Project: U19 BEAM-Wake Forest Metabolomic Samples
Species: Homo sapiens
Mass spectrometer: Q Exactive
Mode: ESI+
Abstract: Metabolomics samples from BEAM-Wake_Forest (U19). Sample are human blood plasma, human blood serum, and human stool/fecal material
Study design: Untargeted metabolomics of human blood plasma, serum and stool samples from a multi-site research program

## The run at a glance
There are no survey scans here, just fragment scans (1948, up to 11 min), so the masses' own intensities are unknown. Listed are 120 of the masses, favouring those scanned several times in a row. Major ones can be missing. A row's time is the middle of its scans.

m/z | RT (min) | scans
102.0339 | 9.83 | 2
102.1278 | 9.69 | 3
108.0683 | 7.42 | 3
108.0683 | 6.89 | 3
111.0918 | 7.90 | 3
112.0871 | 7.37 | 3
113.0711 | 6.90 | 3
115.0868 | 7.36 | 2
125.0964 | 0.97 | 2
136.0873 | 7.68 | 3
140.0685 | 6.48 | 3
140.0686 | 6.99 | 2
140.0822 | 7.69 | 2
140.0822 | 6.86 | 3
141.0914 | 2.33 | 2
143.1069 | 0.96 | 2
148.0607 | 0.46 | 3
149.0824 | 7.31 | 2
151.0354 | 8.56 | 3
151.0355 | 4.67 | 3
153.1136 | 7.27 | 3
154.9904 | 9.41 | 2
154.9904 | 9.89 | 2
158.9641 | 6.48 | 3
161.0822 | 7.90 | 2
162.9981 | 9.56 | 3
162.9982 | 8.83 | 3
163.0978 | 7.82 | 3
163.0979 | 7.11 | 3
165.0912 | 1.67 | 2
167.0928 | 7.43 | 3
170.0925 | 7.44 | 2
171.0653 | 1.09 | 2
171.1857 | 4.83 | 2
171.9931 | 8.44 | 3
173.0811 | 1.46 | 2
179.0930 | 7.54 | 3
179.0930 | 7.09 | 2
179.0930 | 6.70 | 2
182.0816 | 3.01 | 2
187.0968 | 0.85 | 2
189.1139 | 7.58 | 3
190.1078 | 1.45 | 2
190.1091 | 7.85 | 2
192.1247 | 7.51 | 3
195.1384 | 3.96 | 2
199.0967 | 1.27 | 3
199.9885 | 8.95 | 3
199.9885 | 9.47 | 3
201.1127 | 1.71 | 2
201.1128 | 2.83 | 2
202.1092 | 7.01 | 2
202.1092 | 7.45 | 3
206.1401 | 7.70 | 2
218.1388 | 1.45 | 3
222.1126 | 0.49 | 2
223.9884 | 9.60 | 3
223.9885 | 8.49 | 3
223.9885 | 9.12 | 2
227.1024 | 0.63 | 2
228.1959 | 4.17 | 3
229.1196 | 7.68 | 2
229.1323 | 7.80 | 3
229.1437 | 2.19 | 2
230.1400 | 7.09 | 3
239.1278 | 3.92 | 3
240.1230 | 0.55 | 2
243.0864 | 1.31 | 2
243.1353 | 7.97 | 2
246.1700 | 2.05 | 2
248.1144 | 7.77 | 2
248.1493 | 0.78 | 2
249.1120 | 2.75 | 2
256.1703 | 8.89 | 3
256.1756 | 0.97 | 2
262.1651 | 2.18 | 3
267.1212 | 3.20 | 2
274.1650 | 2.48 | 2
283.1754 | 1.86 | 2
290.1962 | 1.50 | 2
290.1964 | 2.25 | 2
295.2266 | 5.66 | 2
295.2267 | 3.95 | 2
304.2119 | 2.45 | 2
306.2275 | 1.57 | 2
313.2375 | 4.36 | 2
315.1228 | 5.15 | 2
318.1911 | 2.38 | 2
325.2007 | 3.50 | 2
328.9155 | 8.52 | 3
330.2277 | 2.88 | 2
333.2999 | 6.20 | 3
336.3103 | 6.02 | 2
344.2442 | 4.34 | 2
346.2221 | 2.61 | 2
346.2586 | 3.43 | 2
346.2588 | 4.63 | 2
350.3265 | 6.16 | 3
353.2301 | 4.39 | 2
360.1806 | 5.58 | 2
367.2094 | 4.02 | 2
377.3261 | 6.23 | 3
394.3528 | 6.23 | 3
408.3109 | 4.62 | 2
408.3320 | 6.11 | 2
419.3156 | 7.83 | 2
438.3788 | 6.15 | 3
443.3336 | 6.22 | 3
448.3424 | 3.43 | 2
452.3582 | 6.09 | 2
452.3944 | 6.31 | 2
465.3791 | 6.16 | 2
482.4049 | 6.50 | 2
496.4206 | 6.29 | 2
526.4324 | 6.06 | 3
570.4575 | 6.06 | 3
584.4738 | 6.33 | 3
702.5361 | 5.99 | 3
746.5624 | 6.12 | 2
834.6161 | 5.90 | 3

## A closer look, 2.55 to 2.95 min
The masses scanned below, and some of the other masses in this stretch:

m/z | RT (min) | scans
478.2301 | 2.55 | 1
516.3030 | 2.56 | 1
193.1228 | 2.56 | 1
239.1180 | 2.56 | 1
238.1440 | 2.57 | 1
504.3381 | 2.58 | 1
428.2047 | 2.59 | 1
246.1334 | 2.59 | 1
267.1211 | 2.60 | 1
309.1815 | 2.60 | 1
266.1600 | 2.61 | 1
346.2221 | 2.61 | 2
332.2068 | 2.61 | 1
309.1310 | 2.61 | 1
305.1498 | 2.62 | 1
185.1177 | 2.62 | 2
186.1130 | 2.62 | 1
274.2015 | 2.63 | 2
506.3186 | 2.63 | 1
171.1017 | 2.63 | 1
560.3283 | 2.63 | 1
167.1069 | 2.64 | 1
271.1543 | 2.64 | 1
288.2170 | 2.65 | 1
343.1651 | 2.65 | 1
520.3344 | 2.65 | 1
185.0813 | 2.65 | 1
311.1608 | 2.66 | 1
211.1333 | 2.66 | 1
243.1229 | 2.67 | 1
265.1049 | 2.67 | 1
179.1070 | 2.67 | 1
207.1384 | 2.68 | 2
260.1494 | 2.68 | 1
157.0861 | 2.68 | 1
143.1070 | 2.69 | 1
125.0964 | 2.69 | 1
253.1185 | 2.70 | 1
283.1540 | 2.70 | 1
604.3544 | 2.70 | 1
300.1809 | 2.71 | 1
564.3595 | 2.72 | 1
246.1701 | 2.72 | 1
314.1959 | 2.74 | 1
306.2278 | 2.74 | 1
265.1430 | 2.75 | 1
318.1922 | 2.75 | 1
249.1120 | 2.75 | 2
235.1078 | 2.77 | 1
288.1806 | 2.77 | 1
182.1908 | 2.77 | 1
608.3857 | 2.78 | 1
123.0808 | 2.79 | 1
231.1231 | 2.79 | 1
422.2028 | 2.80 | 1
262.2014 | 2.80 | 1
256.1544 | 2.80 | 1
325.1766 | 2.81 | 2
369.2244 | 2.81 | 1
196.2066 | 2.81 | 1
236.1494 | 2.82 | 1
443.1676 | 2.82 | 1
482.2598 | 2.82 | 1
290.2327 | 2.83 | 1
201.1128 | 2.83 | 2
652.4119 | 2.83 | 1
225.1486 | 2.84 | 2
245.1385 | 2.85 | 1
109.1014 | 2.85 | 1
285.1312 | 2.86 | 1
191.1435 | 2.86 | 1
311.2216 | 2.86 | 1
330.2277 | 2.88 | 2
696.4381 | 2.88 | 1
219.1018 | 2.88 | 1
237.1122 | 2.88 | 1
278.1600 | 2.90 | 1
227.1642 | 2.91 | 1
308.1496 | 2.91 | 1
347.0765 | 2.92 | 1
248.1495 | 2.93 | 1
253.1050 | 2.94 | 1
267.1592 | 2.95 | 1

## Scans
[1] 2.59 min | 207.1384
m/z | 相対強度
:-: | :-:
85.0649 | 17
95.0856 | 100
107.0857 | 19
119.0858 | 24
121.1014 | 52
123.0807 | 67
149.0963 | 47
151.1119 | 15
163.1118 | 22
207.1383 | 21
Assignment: Ion formula C13H19O2+; adduct and structure open.
Fragment ions: m/z 207.1383 precursor; m/z 163.1118 C11H15O+ (C2H4O lost); m/z 151.1119 C10H15O+ (C3H4O lost); m/z 149.0963 C10H13O+ (C3H6O lost); m/z 123.0807 C8H11O+ (C5H8O lost); m/z 121.1014 C9H13+ (C4H6O2 lost); m/z 119.0858 C9H11+ (C4H8O2 lost); m/z 107.0857 C8H11+ (C5H8O2 lost); m/z 95.0856 C7H11+ (C6H8O2 lost); m/z 85.0649 C5H9O+ (C8H10O lost)

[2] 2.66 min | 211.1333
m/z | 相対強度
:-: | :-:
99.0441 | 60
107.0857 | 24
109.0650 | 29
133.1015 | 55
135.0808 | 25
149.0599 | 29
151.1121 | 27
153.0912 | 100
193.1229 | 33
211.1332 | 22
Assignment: Ion formula C12H19O3+; adduct and structure open.
Fragment ions: m/z 211.1332 precursor; m/z 193.1229 C12H17O2+ (H2O lost); m/z 153.0912 C9H13O2+ (C3H6O lost); m/z 151.1121 C10H15O+ (C2H4O2 lost); m/z 149.0599 C9H9O2+; m/z 135.0808 C9H11O+ (C3H8O2 lost); m/z 133.1015 C10H13+ (C2H6O3 lost); m/z 109.0650 C7H9O+ (C5H10O2 lost); m/z 107.0857 C8H11+ (C4H8O3 lost); m/z 99.0441 C5H7O2+ (C7H12O lost)

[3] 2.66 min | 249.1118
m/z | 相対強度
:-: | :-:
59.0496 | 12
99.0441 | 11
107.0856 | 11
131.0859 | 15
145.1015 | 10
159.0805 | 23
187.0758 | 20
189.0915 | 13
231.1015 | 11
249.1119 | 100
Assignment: Ion formula C14H17O4+; adduct and structure open.
Fragment ions: m/z 249.1119 precursor; m/z 231.1015 C14H15O3+ (H2O lost); m/z 189.0915 C12H13O2+ (C2H4O2 lost); m/z 187.0758 C12H11O2+ (C2H6O2 lost); m/z 159.0805 C11H11O+ (C3H6O3 lost); m/z 145.1015 C11H13+ (C3H4O4 lost); m/z 131.0859 C10H11+ (C4H6O4 lost); m/z 107.0856 C8H11+ (C6H6O4 lost); m/z 99.0441 C5H7O2+ (C9H10O2 lost); m/z 59.0496 C3H7O+ (C11H10O3 lost)

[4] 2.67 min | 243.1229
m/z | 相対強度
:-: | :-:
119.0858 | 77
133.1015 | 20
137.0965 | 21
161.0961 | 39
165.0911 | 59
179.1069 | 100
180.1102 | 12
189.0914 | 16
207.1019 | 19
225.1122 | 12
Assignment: Ion formula C12H19O5+; adduct and structure open.
Fragment ions: m/z 225.1122 C12H17O4+ (H2O lost); m/z 207.1019 C12H15O3+ (2 H2O lost); m/z 189.0914 C12H13O2+ (3 H2O lost); m/z 179.1069 C11H15O2+ (CH2O2 + H2O lost); m/z 165.0911 C10H13O2+ (C2H6O3 lost); m/z 161.0961 C11H13O+; m/z 137.0965 C9H13O+ (C3H6O4 lost); m/z 133.1015 C10H13+ (C2H6O5 lost); m/z 119.0858 C9H11+ (C3H8O5 lost)

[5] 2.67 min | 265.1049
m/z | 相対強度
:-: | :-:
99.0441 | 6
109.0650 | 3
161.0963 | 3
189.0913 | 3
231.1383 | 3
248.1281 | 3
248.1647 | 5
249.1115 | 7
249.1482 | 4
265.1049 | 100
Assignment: Ion C12H18NaO5+, likely [M+Na]+ of C12H18O5; structure open. Another ion of the same compound would help confirm this.
Fragment ions: m/z 265.1049 precursor; m/z 189.0913 C12H13O2+; m/z 161.0963 C11H13O+; m/z 109.0650 C7H9O+ (C5H9NaO4 lost); m/z 99.0441 C5H7O2+ (C7H11NaO3 lost)

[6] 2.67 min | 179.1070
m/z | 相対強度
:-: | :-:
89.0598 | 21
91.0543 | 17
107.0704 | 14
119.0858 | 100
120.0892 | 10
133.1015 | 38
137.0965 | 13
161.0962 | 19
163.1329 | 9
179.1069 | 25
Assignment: Ion formula C11H15O2+; adduct and structure open.
Fragment ions: m/z 179.1069 precursor; m/z 161.0962 C11H13O+ (H2O lost); m/z 137.0965 C9H13O+ (C2H2O lost); m/z 133.1015 C10H13+ (CH2O2 lost); m/z 119.0858 C9H11+ (C2H4O2 lost); m/z 91.0543 C7H7+ (C4H8O2 lost)

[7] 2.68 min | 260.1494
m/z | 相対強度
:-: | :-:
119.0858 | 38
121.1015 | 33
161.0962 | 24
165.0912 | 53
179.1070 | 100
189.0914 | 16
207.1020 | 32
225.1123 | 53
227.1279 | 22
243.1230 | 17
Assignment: Elutes with scan 5, and the two masses fit one molecule, C12H18O5, as [M+Na]+ there and [M+NH4]+ here. So this ion is probably C12H22NO5+.
Fragment ions: m/z 243.1230 C12H19O5+ (NH3 lost); m/z 225.1123 C12H17O4+ (H2O + NH3 lost); m/z 207.1020 C12H15O3+ (2 H2O + NH3 lost); m/z 189.0914 C12H13O2+; m/z 179.1070 C11H15O2+; m/z 165.0912 C10H13O2+; m/z 161.0962 C11H13O+; m/z 121.1015 C9H13+ (C3H9NO5 lost); m/z 119.0858 C9H11+

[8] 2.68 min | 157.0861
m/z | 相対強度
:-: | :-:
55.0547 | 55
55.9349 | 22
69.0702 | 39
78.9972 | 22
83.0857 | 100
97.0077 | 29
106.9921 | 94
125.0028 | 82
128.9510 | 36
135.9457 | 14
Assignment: Ion C8H13O3+, likely [M+H]+ of C8H12O3; structure open. Much of the strong signal is not assigned to this ion.

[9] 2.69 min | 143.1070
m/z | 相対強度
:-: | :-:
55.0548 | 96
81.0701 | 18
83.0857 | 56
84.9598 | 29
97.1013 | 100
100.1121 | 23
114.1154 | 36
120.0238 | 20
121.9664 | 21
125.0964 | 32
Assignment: Ion C8H15O2+, likely [M+H]+ of C8H14O2; structure open.
Fragment ions: m/z 125.0964 C8H13O+ (H2O lost); m/z 97.1013 C7H13+ (CH2O2 lost); m/z 83.0857 C6H11+ (C2H4O2 lost); m/z 81.0701 C6H9+ (C2H6O2 lost); m/z 55.0548 C4H7+ (C4H8O2 lost)

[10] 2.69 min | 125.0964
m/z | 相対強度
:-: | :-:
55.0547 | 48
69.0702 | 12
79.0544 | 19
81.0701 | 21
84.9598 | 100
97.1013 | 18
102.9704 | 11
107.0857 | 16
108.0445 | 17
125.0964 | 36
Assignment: Elutes with scan 9, and together they fit one molecule, C8H14O2, as [M+H]+ there and [M+H-H2O]+ here. That would make the ion C8H13O+.
Fragment ions: m/z 125.0964 precursor; m/z 107.0857 C8H11+ (H2O lost); m/z 97.1013 C7H13+ (CO lost); m/z 81.0701 C6H9+ (C2H4O lost); m/z 79.0544 C6H7+ (C2H6O lost); m/z 69.0702 C5H9+ (C3H4O lost); m/z 55.0547 C4H7+ (C4H6O lost)

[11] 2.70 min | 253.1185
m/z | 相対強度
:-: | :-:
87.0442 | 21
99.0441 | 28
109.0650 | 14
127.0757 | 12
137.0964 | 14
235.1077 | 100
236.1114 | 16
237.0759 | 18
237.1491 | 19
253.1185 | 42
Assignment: Ion C12H17N2O4+, likely [M+H]+ of C12H16N2O4; structure open.
Fragment ions: m/z 253.1185 precursor; m/z 235.1077 C12H15N2O3+ (H2O lost); m/z 137.0964 C9H13O+ (C3H4N2O3 lost); m/z 127.0757 C7H11O2+ (C5H6N2O2 lost); m/z 109.0650 C7H9O+ (C5H8N2O3 lost); m/z 99.0441 C5H7O2+ (C7H10N2O2 lost); m/z 87.0442 C4H7O2+ (C8H10N2O2 lost)
Structure candidates for C12H16N2O4 [M+H]+, most likely first: 3-ethyl-2,5-pyrazinedipropanoic acid, CCc1nc(CCC(=O)O)cnc1CCC(=O)O 0.28; Cc1nc(CCC(=O)O)c(C)nc1CCC(=O)O 0.04; none of these 0.68

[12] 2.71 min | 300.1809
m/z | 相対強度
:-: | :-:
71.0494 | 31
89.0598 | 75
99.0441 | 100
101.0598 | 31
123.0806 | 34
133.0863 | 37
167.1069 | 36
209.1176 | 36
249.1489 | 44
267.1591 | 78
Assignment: Ion formula probably C15H26NO5+.
Fragment ions: m/z 209.1176 C12H17O3+ (C3H9NO2 lost); m/z 167.1069 C10H15O2+ (C5H11NO3 lost); m/z 133.0863 C6H13O3+ (C9H13NO2 lost); m/z 123.0806 C8H11O+ (C7H15NO4 lost); m/z 101.0598 C5H9O2+ (C10H17NO3 lost); m/z 99.0441 C5H7O2+; m/z 89.0598 C4H9O2+; m/z 71.0494 C4H7O+

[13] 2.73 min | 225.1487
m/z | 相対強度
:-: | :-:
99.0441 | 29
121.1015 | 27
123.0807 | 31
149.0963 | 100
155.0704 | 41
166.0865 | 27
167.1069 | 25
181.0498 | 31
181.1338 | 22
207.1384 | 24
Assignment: Ion C13H21O3+, likely [M+H]+ of C13H20O3; structure open.
Fragment ions: m/z 207.1384 C13H19O2+ (H2O lost); m/z 167.1069 C10H15O2+ (C3H6O lost); m/z 155.0704 C8H11O3+ (C5H10 lost); m/z 149.0963 C10H13O+ (C3H8O2 lost); m/z 123.0807 C8H11O+ (C5H10O2 lost); m/z 121.1015 C9H13+ (C4H8O3 lost); m/z 99.0441 C5H7O2+ (C8H14O lost)

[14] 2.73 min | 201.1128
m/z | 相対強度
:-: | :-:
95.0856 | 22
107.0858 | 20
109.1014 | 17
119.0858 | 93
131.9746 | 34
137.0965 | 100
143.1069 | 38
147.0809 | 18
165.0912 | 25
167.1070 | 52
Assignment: Ion formula C10H17O4+; adduct and structure open. Possibly formed in the source.
Fragment ions: m/z 165.0912 C10H13O2+ (2 H2O lost); m/z 147.0809 C10H11O+ (3 H2O lost); m/z 143.1069 C8H15O2+ (C2H2O2 lost); m/z 137.0965 C9H13O+ (CH2O2 + H2O lost); m/z 119.0858 C9H11+; m/z 109.1014 C8H13+ (C2H4O4 lost); m/z 107.0858 C8H11+ (C2H6O4 lost); m/z 95.0856 C7H11+ (C3H6O4 lost)

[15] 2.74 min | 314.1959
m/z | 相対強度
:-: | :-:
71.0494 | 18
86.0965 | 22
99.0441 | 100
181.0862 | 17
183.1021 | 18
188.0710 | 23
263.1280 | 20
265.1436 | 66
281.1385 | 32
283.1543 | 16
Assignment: Ion formula probably C16H28NO5+.
Fragment ions: m/z 283.1543 C15H23O5+ (CH5N lost); m/z 265.1436 C15H21O4+; m/z 183.1021 C10H15O3+ (C6H13NO2 lost); m/z 181.0862 C10H13O3+ (C6H15NO2 lost); m/z 99.0441 C5H7O2+; m/z 86.0965 C5H12N+; m/z 71.0494 C4H7O+

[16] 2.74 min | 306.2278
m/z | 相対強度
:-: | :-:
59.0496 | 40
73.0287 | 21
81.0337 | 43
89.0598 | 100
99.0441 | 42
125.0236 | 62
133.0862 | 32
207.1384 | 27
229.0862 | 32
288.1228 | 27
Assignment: Ion C15H32NO5+, likely [M+NH4]+ of C15H28O5; structure open. This scan alone may not settle the call.
Fragment ions: m/z 207.1384 C13H19O2+; m/z 133.0862 C6H13O3+ (C9H19NO2 lost); m/z 125.0236 C6H5O3+; m/z 99.0441 C5H7O2+; m/z 89.0598 C4H9O2+; m/z 81.0337 C5H5O+; m/z 73.0287 C3H5O2+; m/z 59.0496 C3H7O+

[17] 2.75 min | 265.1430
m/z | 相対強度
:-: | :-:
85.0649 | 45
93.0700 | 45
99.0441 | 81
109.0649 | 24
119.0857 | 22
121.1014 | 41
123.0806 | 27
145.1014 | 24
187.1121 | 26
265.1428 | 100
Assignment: Ion formula C15H21O4+; adduct and structure open. This scan alone may not settle the call.
Fragment ions: m/z 265.1428 precursor; m/z 187.1121 C13H15O+ (C2H6O3 lost); m/z 145.1014 C11H13+ (C4H8O4 lost); m/z 123.0806 C8H11O+ (C7H10O3 lost); m/z 121.1014 C9H13+ (C6H8O4 lost); m/z 119.0857 C9H11+ (C6H10O4 lost); m/z 109.0649 C7H9O+ (C8H12O3 lost); m/z 99.0441 C5H7O2+ (C10H14O2 lost); m/z 93.0700 C7H9+ (C8H12O4 lost); m/z 85.0649 C5H9O+ (C10H12O3 lost)

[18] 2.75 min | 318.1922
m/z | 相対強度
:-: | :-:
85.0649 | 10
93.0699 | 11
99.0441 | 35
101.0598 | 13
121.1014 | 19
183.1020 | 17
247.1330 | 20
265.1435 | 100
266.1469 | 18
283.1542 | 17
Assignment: Ion C15H28NO6+, likely [M+NH4]+ of C15H24O6; structure open.
Fragment ions: m/z 283.1542 C15H23O5+ (H2O + NH3 lost); m/z 265.1435 C15H21O4+ (2 H2O + NH3 lost); m/z 247.1330 C15H19O3+; m/z 183.1020 C10H15O3+ (C5H13NO3 lost); m/z 121.1014 C9H13+ (C6H15NO6 lost); m/z 101.0598 C5H9O2+; m/z 99.0441 C5H7O2+; m/z 93.0699 C7H9+; m/z 85.0649 C5H9O+

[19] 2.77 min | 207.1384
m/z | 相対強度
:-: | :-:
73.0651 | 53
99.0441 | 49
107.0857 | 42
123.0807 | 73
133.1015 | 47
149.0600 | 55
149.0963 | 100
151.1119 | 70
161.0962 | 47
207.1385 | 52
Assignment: Ion formula C13H19O2+; adduct and structure open.
Fragment ions: m/z 207.1385 precursor; m/z 161.0962 C11H13O+ (C2H6O lost); m/z 151.1119 C10H15O+ (C3H4O lost); m/z 149.0963 C10H13O+ (C3H6O lost); m/z 149.0600 C9H9O2+ (C4H10 lost); m/z 133.1015 C10H13+ (C3H6O2 lost); m/z 123.0807 C8H11O+ (C5H8O lost); m/z 107.0857 C8H11+ (C5H8O2 lost); m/z 99.0441 C5H7O2+ (C8H12 lost); m/z 73.0651 C4H9O+ (C9H10O lost)

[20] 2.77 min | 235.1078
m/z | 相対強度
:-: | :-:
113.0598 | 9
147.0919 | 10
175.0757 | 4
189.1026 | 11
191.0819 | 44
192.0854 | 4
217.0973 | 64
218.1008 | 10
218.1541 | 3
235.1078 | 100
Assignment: Tentatively 4-(2-hydroxyethyl)-6,7-dimethyl-1H-quinoxaline-2,3-dione, Cc1cc2[nH]c(=O)c(=O)n(CCO)c2cc1C (C12H14N2O3, [M+H]+).
Fragment ions: m/z 235.1078 precursor; m/z 217.0973 C12H13N2O2+ (H2O lost); m/z 191.0819 C10H11N2O2+ (C2H4O lost); m/z 189.1026 C11H13N2O+ (CH2O2 lost); m/z 175.0757 C11H11O2+ (CH4N2O lost); m/z 147.0919 C9H11N2+ (C3H4O3 lost); m/z 113.0598 C6H9O2+ (C6H6N2O lost)
Structure candidates for C12H14N2O3 [M+H]+, most likely first: 4-(2-hydroxyethyl)-6,7-dimethyl-1H-quinoxaline-2,3-dione, Cc1cc2[nH]c(=O)c(=O)n(CCO)c2cc1C 0.54; none of these 0.46

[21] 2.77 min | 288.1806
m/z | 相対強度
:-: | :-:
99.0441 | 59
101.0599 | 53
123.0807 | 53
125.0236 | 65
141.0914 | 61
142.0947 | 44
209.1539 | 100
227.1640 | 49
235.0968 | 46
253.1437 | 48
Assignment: Ion formula C14H26NO5+; adduct and structure open.
Fragment ions: m/z 253.1437 C14H21O4+ (H2O + NH3 lost); m/z 227.1640 C13H23O3+ (CH3NO2 lost); m/z 209.1539 C13H21O2+ (CH5NO3 lost); m/z 141.0914 C8H13O2+ (C6H13NO3 lost); m/z 125.0236 C6H5O3+; m/z 123.0807 C8H11O+ (C6H15NO4 lost); m/z 101.0599 C5H9O2+ (C9H17NO3 lost); m/z 99.0441 C5H7O2+ (C9H19NO3 lost)

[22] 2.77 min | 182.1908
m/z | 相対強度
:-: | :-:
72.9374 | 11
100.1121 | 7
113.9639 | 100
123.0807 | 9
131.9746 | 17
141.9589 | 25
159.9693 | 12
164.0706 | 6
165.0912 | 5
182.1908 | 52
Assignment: Ion formula probably C12H24N+. Much of the strong signal is not assigned to this ion.

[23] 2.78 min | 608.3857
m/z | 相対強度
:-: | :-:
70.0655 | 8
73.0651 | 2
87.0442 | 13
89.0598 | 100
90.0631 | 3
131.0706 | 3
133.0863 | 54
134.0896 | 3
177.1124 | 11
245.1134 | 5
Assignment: Ion formula C26H58NO14+; adduct and structure open.
Fragment ions: m/z 177.1124 C8H17O4+; m/z 133.0863 C6H13O3+; m/z 89.0598 C4H9O2+; m/z 87.0442 C4H7O2+

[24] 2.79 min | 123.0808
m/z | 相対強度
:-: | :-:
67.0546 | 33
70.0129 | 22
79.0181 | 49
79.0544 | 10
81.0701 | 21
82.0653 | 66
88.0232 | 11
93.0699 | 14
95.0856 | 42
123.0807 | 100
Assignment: Ion C8H11O+, likely [M+H]+ of C8H10O; structure open.
Fragment ions: m/z 123.0807 precursor; m/z 95.0856 C7H11+ (CO lost); m/z 93.0699 C7H9+ (CH2O lost); m/z 81.0701 C6H9+ (C2H2O lost); m/z 79.0544 C6H7+ (C2H4O lost); m/z 79.0181 C5H3O+ (C3H8 lost); m/z 67.0546 C5H7+ (C3H4O lost)

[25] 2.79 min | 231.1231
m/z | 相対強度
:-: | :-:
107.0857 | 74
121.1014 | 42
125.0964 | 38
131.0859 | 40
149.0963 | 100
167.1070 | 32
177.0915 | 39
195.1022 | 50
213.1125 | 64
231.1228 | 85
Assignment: Ion C11H19O5+, likely [M+H]+ of C11H18O5; structure open.
Fragment ions: m/z 231.1228 precursor; m/z 213.1125 C11H17O4+ (H2O lost); m/z 195.1022 C11H15O3+ (2 H2O lost); m/z 177.0915 C11H13O2+ (3 H2O lost); m/z 167.1070 C10H15O2+ (CH2O2 + H2O lost); m/z 149.0963 C10H13O+; m/z 131.0859 C10H11+; m/z 125.0964 C8H13O+ (C3H6O4 lost); m/z 121.1014 C9H13+ (C2H6O5 lost); m/z 107.0857 C8H11+ (C3H8O5 lost)

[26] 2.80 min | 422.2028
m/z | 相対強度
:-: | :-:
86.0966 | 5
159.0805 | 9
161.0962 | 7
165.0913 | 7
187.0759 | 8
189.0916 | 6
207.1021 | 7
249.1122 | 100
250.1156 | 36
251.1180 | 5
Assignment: Ion formula C18H32NO10+; adduct and structure open. This scan alone may not settle the call. Much of the strong signal is not assigned to this ion.

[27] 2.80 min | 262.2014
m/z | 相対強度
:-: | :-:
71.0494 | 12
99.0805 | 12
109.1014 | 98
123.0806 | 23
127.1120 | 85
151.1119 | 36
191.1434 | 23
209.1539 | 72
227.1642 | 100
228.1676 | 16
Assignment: Ion C13H28NO4+, likely [M+NH4]+ of C13H24O4; structure open.
Fragment ions: m/z 227.1642 C13H23O3+ (H2O + NH3 lost); m/z 209.1539 C13H21O2+ (2 H2O + NH3 lost); m/z 191.1434 C13H19O+; m/z 151.1119 C10H15O+; m/z 127.1120 C8H15O+ (C5H13NO3 lost); m/z 123.0806 C8H11O+; m/z 109.1014 C8H13+; m/z 99.0805 C6H11O+ (C7H17NO3 lost); m/z 71.0494 C4H7O+ (C9H21NO3 lost)
Structure candidates for C13H24O4 [M+NH4]+, most likely first: CC(=O)CCC(O)C1(C)CCC(C(C)(C)O)O1 0.11; none of these 0.89

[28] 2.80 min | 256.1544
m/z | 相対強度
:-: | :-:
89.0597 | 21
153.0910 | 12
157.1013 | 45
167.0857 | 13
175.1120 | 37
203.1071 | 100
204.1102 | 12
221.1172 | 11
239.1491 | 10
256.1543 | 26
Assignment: Ion C13H22NO4+, likely [M+NH4]+ of C13H18O4; structure open.
Fragment ions: m/z 256.1543 precursor; m/z 221.1172 C13H17O3+ (H2O + NH3 lost); m/z 203.1071 C13H15O2+ (2 H2O + NH3 lost); m/z 175.1120 C12H15O+; m/z 167.0857 C13H11+; m/z 157.1013 C12H13+; m/z 153.0910 C9H13O2+ (C4H9NO2 lost); m/z 89.0597 C4H9O2+ (C9H13NO2 lost)

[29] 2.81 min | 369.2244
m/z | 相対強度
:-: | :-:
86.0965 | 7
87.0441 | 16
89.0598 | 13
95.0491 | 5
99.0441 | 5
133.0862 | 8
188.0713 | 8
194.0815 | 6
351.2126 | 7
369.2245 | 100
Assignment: Low-mass fragments fit 133.0862 C6H13O3+, 99.0441 C5H7O2+, 95.0491 C6H7O+, 89.0598 C4H9O2+, 87.0441 C4H7O2+, 86.0965 C5H12N+. Often a marker: 133.0862 (polyethylene glycol unit), 89.0598 (polyethylene glycol unit), 86.0965 (leucine or isoleucine immonium); isomers are possible.

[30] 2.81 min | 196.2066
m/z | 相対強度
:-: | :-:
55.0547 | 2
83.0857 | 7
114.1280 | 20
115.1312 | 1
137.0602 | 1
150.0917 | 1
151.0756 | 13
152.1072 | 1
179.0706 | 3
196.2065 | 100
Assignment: Tentatively N,N-Dicyclohexylmethylamine, CN(C1CCCCC1)C1CCCCC1 (C13H25N, [M+H]+).
Fragment ions: m/z 196.2065 precursor; m/z 114.1280 C7H16N+ (C6H10 lost); m/z 83.0857 C6H11+ (C7H15N lost); m/z 55.0547 C4H7+ (C9H19N lost)
Structure candidates for C13H25N [M+H]+, most likely first: N,N-Dicyclohexylmethylamine, CN(C1CCCCC1)C1CCCCC1 0.59; N-hept-6-enylcyclohexanamine, C=CCCCCCNC1CCCCC1 0.09; none of these 0.32

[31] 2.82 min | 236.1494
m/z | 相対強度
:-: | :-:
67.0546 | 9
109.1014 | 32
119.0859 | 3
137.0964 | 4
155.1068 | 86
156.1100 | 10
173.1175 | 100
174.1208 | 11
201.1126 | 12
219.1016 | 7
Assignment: Tentatively 2-Hydroxydecanedioic acid, O=C(O)CCCCCCCC(O)C(=O)O (C10H18O5, [M+NH4]+).
Fragment ions: m/z 201.1126 C10H17O4+ (H2O + NH3 lost); m/z 173.1175 C9H17O3+ (CH5NO2 lost); m/z 155.1068 C9H15O2+; m/z 137.0964 C9H13O+; m/z 109.1014 C8H13+; m/z 67.0546 C5H7+
Structure candidates for C10H18O5 [M+NH4]+, most likely first: 2-Hydroxydecanedioic acid, O=C(O)CCCCCCCC(O)C(=O)O 0.52; none of these 0.48

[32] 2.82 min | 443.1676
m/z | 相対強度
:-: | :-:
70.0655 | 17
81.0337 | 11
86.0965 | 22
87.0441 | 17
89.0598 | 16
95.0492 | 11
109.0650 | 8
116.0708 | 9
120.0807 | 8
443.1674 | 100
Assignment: Low-mass fragments fit 120.0807 C8H10N+, 116.0708 C5H10NO2+, 109.0650 C7H9O+, 95.0492 C6H7O+, 89.0598 C4H9O2+, 87.0441 C4H7O2+, 86.0965 C5H12N+, 81.0337 C5H5O+, 70.0655 C4H8N+. Often a marker: 120.0807 (phenylalanine immonium), 89.0598 (polyethylene glycol unit), 86.0965 (leucine or isoleucine immonium); isomers are possible.

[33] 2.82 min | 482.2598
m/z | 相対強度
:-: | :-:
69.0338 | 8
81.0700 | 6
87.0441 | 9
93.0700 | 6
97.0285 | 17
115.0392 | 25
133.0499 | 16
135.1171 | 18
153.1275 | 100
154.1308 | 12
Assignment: Level 3: related to the [M+NH4]+ ion of a known compound, CC(O)C=CC1C(C)CC(OC2OC(COC3OCC(O)(CO)C3O)C(O)C(O)C2O)CC1(C)C, with -C3H6 (-42.0470 Da). So [M+NH4]+ of C21H36O11. The scaffold is a hypothesis.
Fragment ions: m/z 153.1275 C10H17O+; m/z 135.1171 C10H15+; m/z 133.0499 C5H9O4+; m/z 115.0392 C5H7O3+; m/z 97.0285 C5H5O2+; m/z 93.0700 C7H9+; m/z 87.0441 C4H7O2+; m/z 81.0700 C6H9+; m/z 69.0338 C4H5O+

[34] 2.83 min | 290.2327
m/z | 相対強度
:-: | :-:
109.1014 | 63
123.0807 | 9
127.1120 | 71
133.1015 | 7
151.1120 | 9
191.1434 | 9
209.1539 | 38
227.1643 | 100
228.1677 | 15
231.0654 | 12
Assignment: Ion C15H32NO4+, likely [M+NH4]+ of C15H28O4; structure open.
Fragment ions: m/z 227.1643 C13H23O3+; m/z 209.1539 C13H21O2+; m/z 191.1434 C13H19O+; m/z 151.1120 C10H15O+; m/z 133.1015 C10H13+; m/z 127.1120 C8H15O+ (C7H17NO3 lost); m/z 123.0807 C8H11O+; m/z 109.1014 C8H13+

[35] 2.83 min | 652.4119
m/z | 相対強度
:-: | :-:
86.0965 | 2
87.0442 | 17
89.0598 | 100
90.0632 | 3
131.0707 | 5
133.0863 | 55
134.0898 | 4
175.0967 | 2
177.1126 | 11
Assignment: Level 3: C28H58O15 | [M+NH4]+ | HO-PEG14-OH or isomer | O(CCOCCOCCOCCO)CCOCCOCCOCCOCCOCCOCCOCCOCCOCCO.
Fragment ions: m/z 177.1126 C8H17O4+; m/z 175.0967 C8H15O4+; m/z 133.0863 C6H13O3+; m/z 131.0707 C6H11O3+; m/z 89.0598 C4H9O2+; m/z 87.0442 C4H7O2+

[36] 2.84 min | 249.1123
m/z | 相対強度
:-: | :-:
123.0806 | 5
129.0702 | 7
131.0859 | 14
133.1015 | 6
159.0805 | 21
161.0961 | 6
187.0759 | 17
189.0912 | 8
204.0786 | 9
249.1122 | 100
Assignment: Ion formula C14H17O4+; adduct and structure open.
Fragment ions: m/z 249.1122 precursor; m/z 204.0786 C12H12O3+•; m/z 189.0912 C12H13O2+ (C2H4O2 lost); m/z 187.0759 C12H11O2+ (C2H6O2 lost); m/z 161.0961 C11H13O+ (C3H4O3 lost); m/z 159.0805 C11H11O+ (C3H6O3 lost); m/z 133.1015 C10H13+ (C4H4O4 lost); m/z 131.0859 C10H11+ (C4H6O4 lost); m/z 129.0702 C10H9+ (C4H8O4 lost); m/z 123.0806 C8H11O+ (C6H6O3 lost)

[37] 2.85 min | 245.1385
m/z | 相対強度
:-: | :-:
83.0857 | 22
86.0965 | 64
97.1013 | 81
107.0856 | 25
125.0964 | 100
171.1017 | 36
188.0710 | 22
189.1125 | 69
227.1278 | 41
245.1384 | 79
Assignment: Mass differences fit H2O to 227.1278, C6H10O5 to 83.0857. Low-mass fragments fit 171.1017 C9H15O3+, 125.0964 C8H13O+, 107.0856 C8H11+, 97.1013 C7H13+, 86.0965 C5H12N+, 83.0857 C6H11+. Often a marker: 86.0965 (leucine or isoleucine immonium); isomers are possible.

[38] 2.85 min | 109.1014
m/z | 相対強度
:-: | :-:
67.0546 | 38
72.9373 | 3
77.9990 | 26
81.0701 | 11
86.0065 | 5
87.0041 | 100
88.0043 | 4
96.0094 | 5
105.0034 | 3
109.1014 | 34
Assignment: Ion formula C8H13+; adduct and structure open. This scan alone may not settle the call. Much of the strong signal is not assigned to this ion.

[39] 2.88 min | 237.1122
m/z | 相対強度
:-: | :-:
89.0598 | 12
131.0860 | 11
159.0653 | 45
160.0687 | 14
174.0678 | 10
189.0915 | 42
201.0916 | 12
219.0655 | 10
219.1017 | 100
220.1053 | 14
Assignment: Ion C13H17O4+, likely [M+H]+ of C13H16O4; structure open.
Fragment ions: m/z 219.1017 C13H15O3+ (H2O lost); m/z 201.0916 C13H13O2+ (2 H2O lost); m/z 189.0915 C12H13O2+ (CH4O2 lost); m/z 174.0678 C11H10O2+•; m/z 159.0653 C7H11O4+ (C6H6 lost); m/z 131.0860 C10H11+ (C3H6O4 lost); m/z 89.0598 C4H9O2+ (C9H8O2 lost)
Structure candidates for C13H16O4 [M+H]+, most likely first: COc1cc(C2OCC3COCC32)ccc1O 0.33; none of these 0.67

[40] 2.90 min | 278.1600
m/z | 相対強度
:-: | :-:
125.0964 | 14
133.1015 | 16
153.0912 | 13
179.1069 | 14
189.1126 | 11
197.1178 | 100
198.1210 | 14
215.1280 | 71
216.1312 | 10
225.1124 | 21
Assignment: Ion C12H24NO6+, likely [M+NH4]+ of C12H20O6; structure open.
Fragment ions: m/z 225.1124 C12H17O4+ (2 H2O + NH3 lost); m/z 215.1280 C11H19O4+ (CH5NO2 lost); m/z 197.1178 C11H17O3+; m/z 189.1126 C9H17O4+ (C3H7NO2 lost); m/z 179.1069 C11H15O2+; m/z 153.0912 C9H13O2+; m/z 133.1015 C10H13+; m/z 125.0964 C8H13O+ (C4H11NO5 lost)
Structure candidates for C12H20O6 [M+NH4]+, most likely first: O=C(O)CCCCCCCC(=O)CC(O)C(=O)O (in silico) 0.14; 8-[(2S,4S)-2,4-dihydroxy-3-oxooxolan-2-yl]octanoic acid, O=C(O)CCCCCCCC1(O)OCC(O)C1=O 0.09; none of these 0.77

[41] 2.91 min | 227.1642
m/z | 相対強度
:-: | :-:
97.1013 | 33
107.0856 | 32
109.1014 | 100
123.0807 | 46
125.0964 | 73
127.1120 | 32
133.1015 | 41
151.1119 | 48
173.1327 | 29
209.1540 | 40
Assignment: Ion C13H23O3+, likely [M+H]+ of C13H22O3; structure open.
Fragment ions: m/z 209.1540 C13H21O2+ (H2O lost); m/z 173.1327 C13H17+ (3 H2O lost); m/z 151.1119 C10H15O+ (C3H8O2 lost); m/z 133.1015 C10H13+; m/z 127.1120 C8H15O+ (C5H8O2 lost); m/z 125.0964 C8H13O+ (C5H10O2 lost); m/z 123.0807 C8H11O+ (C5H12O2 lost); m/z 109.1014 C8H13+ (C5H10O3 lost); m/z 107.0856 C8H11+ (C5H12O3 lost); m/z 97.1013 C7H13+ (C6H10O3 lost)

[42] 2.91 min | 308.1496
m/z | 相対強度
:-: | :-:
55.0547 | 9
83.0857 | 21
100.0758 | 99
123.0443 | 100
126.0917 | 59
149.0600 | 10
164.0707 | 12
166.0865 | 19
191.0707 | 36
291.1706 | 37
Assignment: Ion formula C16H22NO5+; adduct and structure open.
Fragment ions: m/z 191.0707 C11H11O3+ (C5H11NO2 lost); m/z 166.0865 C9H12NO2+ (C7H10O3 lost); m/z 164.0707 C9H10NO2+ (C7H12O3 lost); m/z 149.0600 C9H9O2+ (C7H13NO3 lost); m/z 126.0917 C7H12NO+ (C9H10O4 lost); m/z 123.0443 C7H7O2+ (C9H15NO3 lost); m/z 100.0758 C5H10NO+; m/z 83.0857 C6H11+; m/z 55.0547 C4H7+

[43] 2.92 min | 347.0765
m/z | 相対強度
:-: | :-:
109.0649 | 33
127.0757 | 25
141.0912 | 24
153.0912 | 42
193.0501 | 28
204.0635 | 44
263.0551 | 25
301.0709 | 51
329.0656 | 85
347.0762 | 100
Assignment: Ion formula C17H15O8+; adduct and structure open.
Fragment ions: m/z 347.0762 precursor; m/z 329.0656 C17H13O7+ (H2O lost); m/z 301.0709 C16H13O6+ (CH2O2 lost); m/z 263.0551 C13H11O6+ (C4H4O2 lost); m/z 193.0501 C10H9O4+ (C7H6O4 lost); m/z 109.0649 C7H9O+

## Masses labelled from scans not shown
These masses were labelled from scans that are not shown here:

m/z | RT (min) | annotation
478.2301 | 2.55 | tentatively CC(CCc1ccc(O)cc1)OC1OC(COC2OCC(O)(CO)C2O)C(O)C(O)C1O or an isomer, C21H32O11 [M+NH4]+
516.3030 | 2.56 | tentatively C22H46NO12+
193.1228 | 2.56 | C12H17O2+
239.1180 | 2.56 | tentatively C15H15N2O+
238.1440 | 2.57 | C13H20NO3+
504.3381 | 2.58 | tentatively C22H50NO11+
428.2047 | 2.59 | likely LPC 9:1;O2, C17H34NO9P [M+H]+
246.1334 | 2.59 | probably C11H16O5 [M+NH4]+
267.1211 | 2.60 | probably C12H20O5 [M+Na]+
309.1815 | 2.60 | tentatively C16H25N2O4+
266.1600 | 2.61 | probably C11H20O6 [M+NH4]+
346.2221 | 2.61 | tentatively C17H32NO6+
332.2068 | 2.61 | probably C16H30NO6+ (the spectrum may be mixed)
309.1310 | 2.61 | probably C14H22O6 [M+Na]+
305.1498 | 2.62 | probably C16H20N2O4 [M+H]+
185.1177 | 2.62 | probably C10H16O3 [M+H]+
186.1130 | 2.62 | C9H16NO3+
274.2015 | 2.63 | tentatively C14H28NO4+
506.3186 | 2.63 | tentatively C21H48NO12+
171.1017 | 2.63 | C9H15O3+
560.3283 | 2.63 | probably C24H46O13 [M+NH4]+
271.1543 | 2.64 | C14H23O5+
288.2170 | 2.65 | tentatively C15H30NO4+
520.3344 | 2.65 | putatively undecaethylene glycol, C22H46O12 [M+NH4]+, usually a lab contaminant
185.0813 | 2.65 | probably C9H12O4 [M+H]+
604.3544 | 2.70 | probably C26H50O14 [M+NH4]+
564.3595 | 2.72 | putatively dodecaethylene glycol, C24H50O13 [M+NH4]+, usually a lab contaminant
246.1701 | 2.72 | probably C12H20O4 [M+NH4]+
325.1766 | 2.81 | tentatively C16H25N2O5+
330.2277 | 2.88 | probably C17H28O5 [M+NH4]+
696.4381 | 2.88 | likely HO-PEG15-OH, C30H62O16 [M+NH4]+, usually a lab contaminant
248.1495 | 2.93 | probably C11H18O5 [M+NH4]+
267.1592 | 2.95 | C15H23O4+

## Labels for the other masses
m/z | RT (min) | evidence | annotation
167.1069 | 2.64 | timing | probably [M+H-H2O]+ of the molecule that gives 185.1177 (C10H16O3)
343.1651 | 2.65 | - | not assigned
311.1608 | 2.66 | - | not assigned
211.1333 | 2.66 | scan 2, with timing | probably [M+H-H2O]+ of the molecule that gives 246.1701 (C12H20O4)
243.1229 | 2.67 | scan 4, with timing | probably [M+H]+ of the molecule that gives 265.1049 (C12H18O5)
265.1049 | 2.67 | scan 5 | probably C12H18O5 [M+Na]+
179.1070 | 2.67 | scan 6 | C11H15O2+
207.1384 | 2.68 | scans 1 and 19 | C13H19O2+
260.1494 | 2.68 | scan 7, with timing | probably [M+NH4]+ of the molecule that gives 265.1049 (C12H18O5)
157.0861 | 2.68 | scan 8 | probably C8H12O3 [M+H]+ (the spectrum may be mixed)
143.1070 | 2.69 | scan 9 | probably C8H14O2 [M+H]+
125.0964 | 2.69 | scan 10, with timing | probably [M+H-H2O]+ of the molecule that gives 143.1070 (C8H14O2)
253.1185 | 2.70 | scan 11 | probably C12H16N2O4 [M+H]+
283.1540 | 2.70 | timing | probably [M+H-H2O]+ of the molecule that gives 318.1922 (C15H24O6)
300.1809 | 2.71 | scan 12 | tentatively C15H26NO5+
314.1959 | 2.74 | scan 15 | tentatively C16H28NO5+
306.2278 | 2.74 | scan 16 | probably C15H28O5 [M+NH4]+
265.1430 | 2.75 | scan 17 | probably C15H21O4+
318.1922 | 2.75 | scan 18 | probably C15H24O6 [M+NH4]+
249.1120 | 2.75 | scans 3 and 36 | C14H17O4+
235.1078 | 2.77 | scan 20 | tentatively 4-(2-hydroxyethyl)-6,7-dimethyl-1H-quinoxaline-2,3-dione, C12H14N2O3 [M+H]+
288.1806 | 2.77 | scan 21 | C14H26NO5+
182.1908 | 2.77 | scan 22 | tentatively C12H24N+ (the spectrum may be mixed)
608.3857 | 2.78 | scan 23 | C26H58NO14+, in a PEG-type series, so probably a contaminant
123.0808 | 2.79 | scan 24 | probably C8H10O [M+H]+
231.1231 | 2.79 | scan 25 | probably C11H18O5 [M+H]+
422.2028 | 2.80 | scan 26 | probably C18H32NO10+ (the spectrum may be mixed)
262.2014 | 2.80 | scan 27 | probably C13H24O4 [M+NH4]+
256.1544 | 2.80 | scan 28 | probably C13H18O4 [M+NH4]+
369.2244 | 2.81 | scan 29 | not assigned
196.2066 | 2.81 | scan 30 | tentatively N,N-Dicyclohexylmethylamine, C13H25N [M+H]+, usually a lab contaminant
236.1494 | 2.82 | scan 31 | tentatively 2-Hydroxydecanedioic acid, C10H18O5 [M+NH4]+
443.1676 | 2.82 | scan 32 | not assigned
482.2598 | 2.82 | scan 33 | probably C21H36O11 [M+NH4]+
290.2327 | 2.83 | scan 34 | probably C15H28O4 [M+NH4]+
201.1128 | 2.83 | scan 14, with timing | probably [M+H-H2O]+ of the molecule that gives 236.1494 (tentatively 2-Hydroxydecanedioic acid)
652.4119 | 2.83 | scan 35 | tentatively HO-PEG14-OH or an isomer, C28H58O15 [M+NH4]+, usually a lab contaminant
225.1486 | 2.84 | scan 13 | probably C13H20O3 [M+H]+
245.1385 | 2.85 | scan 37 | not assigned
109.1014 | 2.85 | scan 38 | probably C8H13+ (the spectrum may be mixed)
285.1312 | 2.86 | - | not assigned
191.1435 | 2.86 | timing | probably [M+H-2H2O]+ of the molecule that gives 227.1642 (C13H22O3)
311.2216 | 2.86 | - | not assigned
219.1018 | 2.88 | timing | probably [M+H-H2O]+ of the molecule that gives 237.1122 (C13H16O4)
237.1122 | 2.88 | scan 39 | probably C13H16O4 [M+H]+
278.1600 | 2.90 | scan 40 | probably C12H20O6 [M+NH4]+
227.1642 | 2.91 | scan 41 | probably C13H22O3 [M+H]+
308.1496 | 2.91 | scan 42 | C16H22NO5+
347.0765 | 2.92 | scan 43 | C17H15O8+
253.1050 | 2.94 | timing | probably [M+Na]+ of the molecule that gives 248.1495 (C11H18O5)

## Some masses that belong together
- At 2.62 min, 2 masses probably come from one molecule, C10H16O3: 185.1177 [M+H]+ and 167.1069 [M+H-H2O]+.
- At 2.67 min, 3 masses probably come from one molecule, C12H18O5: 265.1049 [M+Na]+, 243.1229 [M+H]+ and 260.1494 [M+NH4]+.
- At 2.69 min, 2 masses probably come from one molecule, C8H14O2: 143.1070 [M+H]+ and 125.0964 [M+H-H2O]+.
- At 2.72 min, 2 masses probably come from one molecule, C12H20O4: 246.1701 [M+NH4]+ and 211.1333 [M+H-H2O]+.
- At 2.75 min, 2 masses probably come from one molecule, C15H24O6: 318.1922 [M+NH4]+ and 283.1540 [M+H-H2O]+.
- At 2.82 min, 2 masses probably come from one molecule, tentatively 2-Hydroxydecanedioic acid (C10H18O5): 236.1494 [M+NH4]+ and 201.1128 [M+H-H2O]+.
- At 2.88 min, 2 masses probably come from one molecule, C13H16O4: 237.1122 [M+H]+ and 219.1018 [M+H-H2O]+.
- At 2.91 min, 2 masses probably come from one molecule, C13H22O3: 227.1642 [M+H]+ and 191.1435 [M+H-2H2O]+.
- At 2.93 min, 2 masses probably come from one molecule, C11H18O5: 248.1495 [M+NH4]+ and 253.1050 [M+Na]+.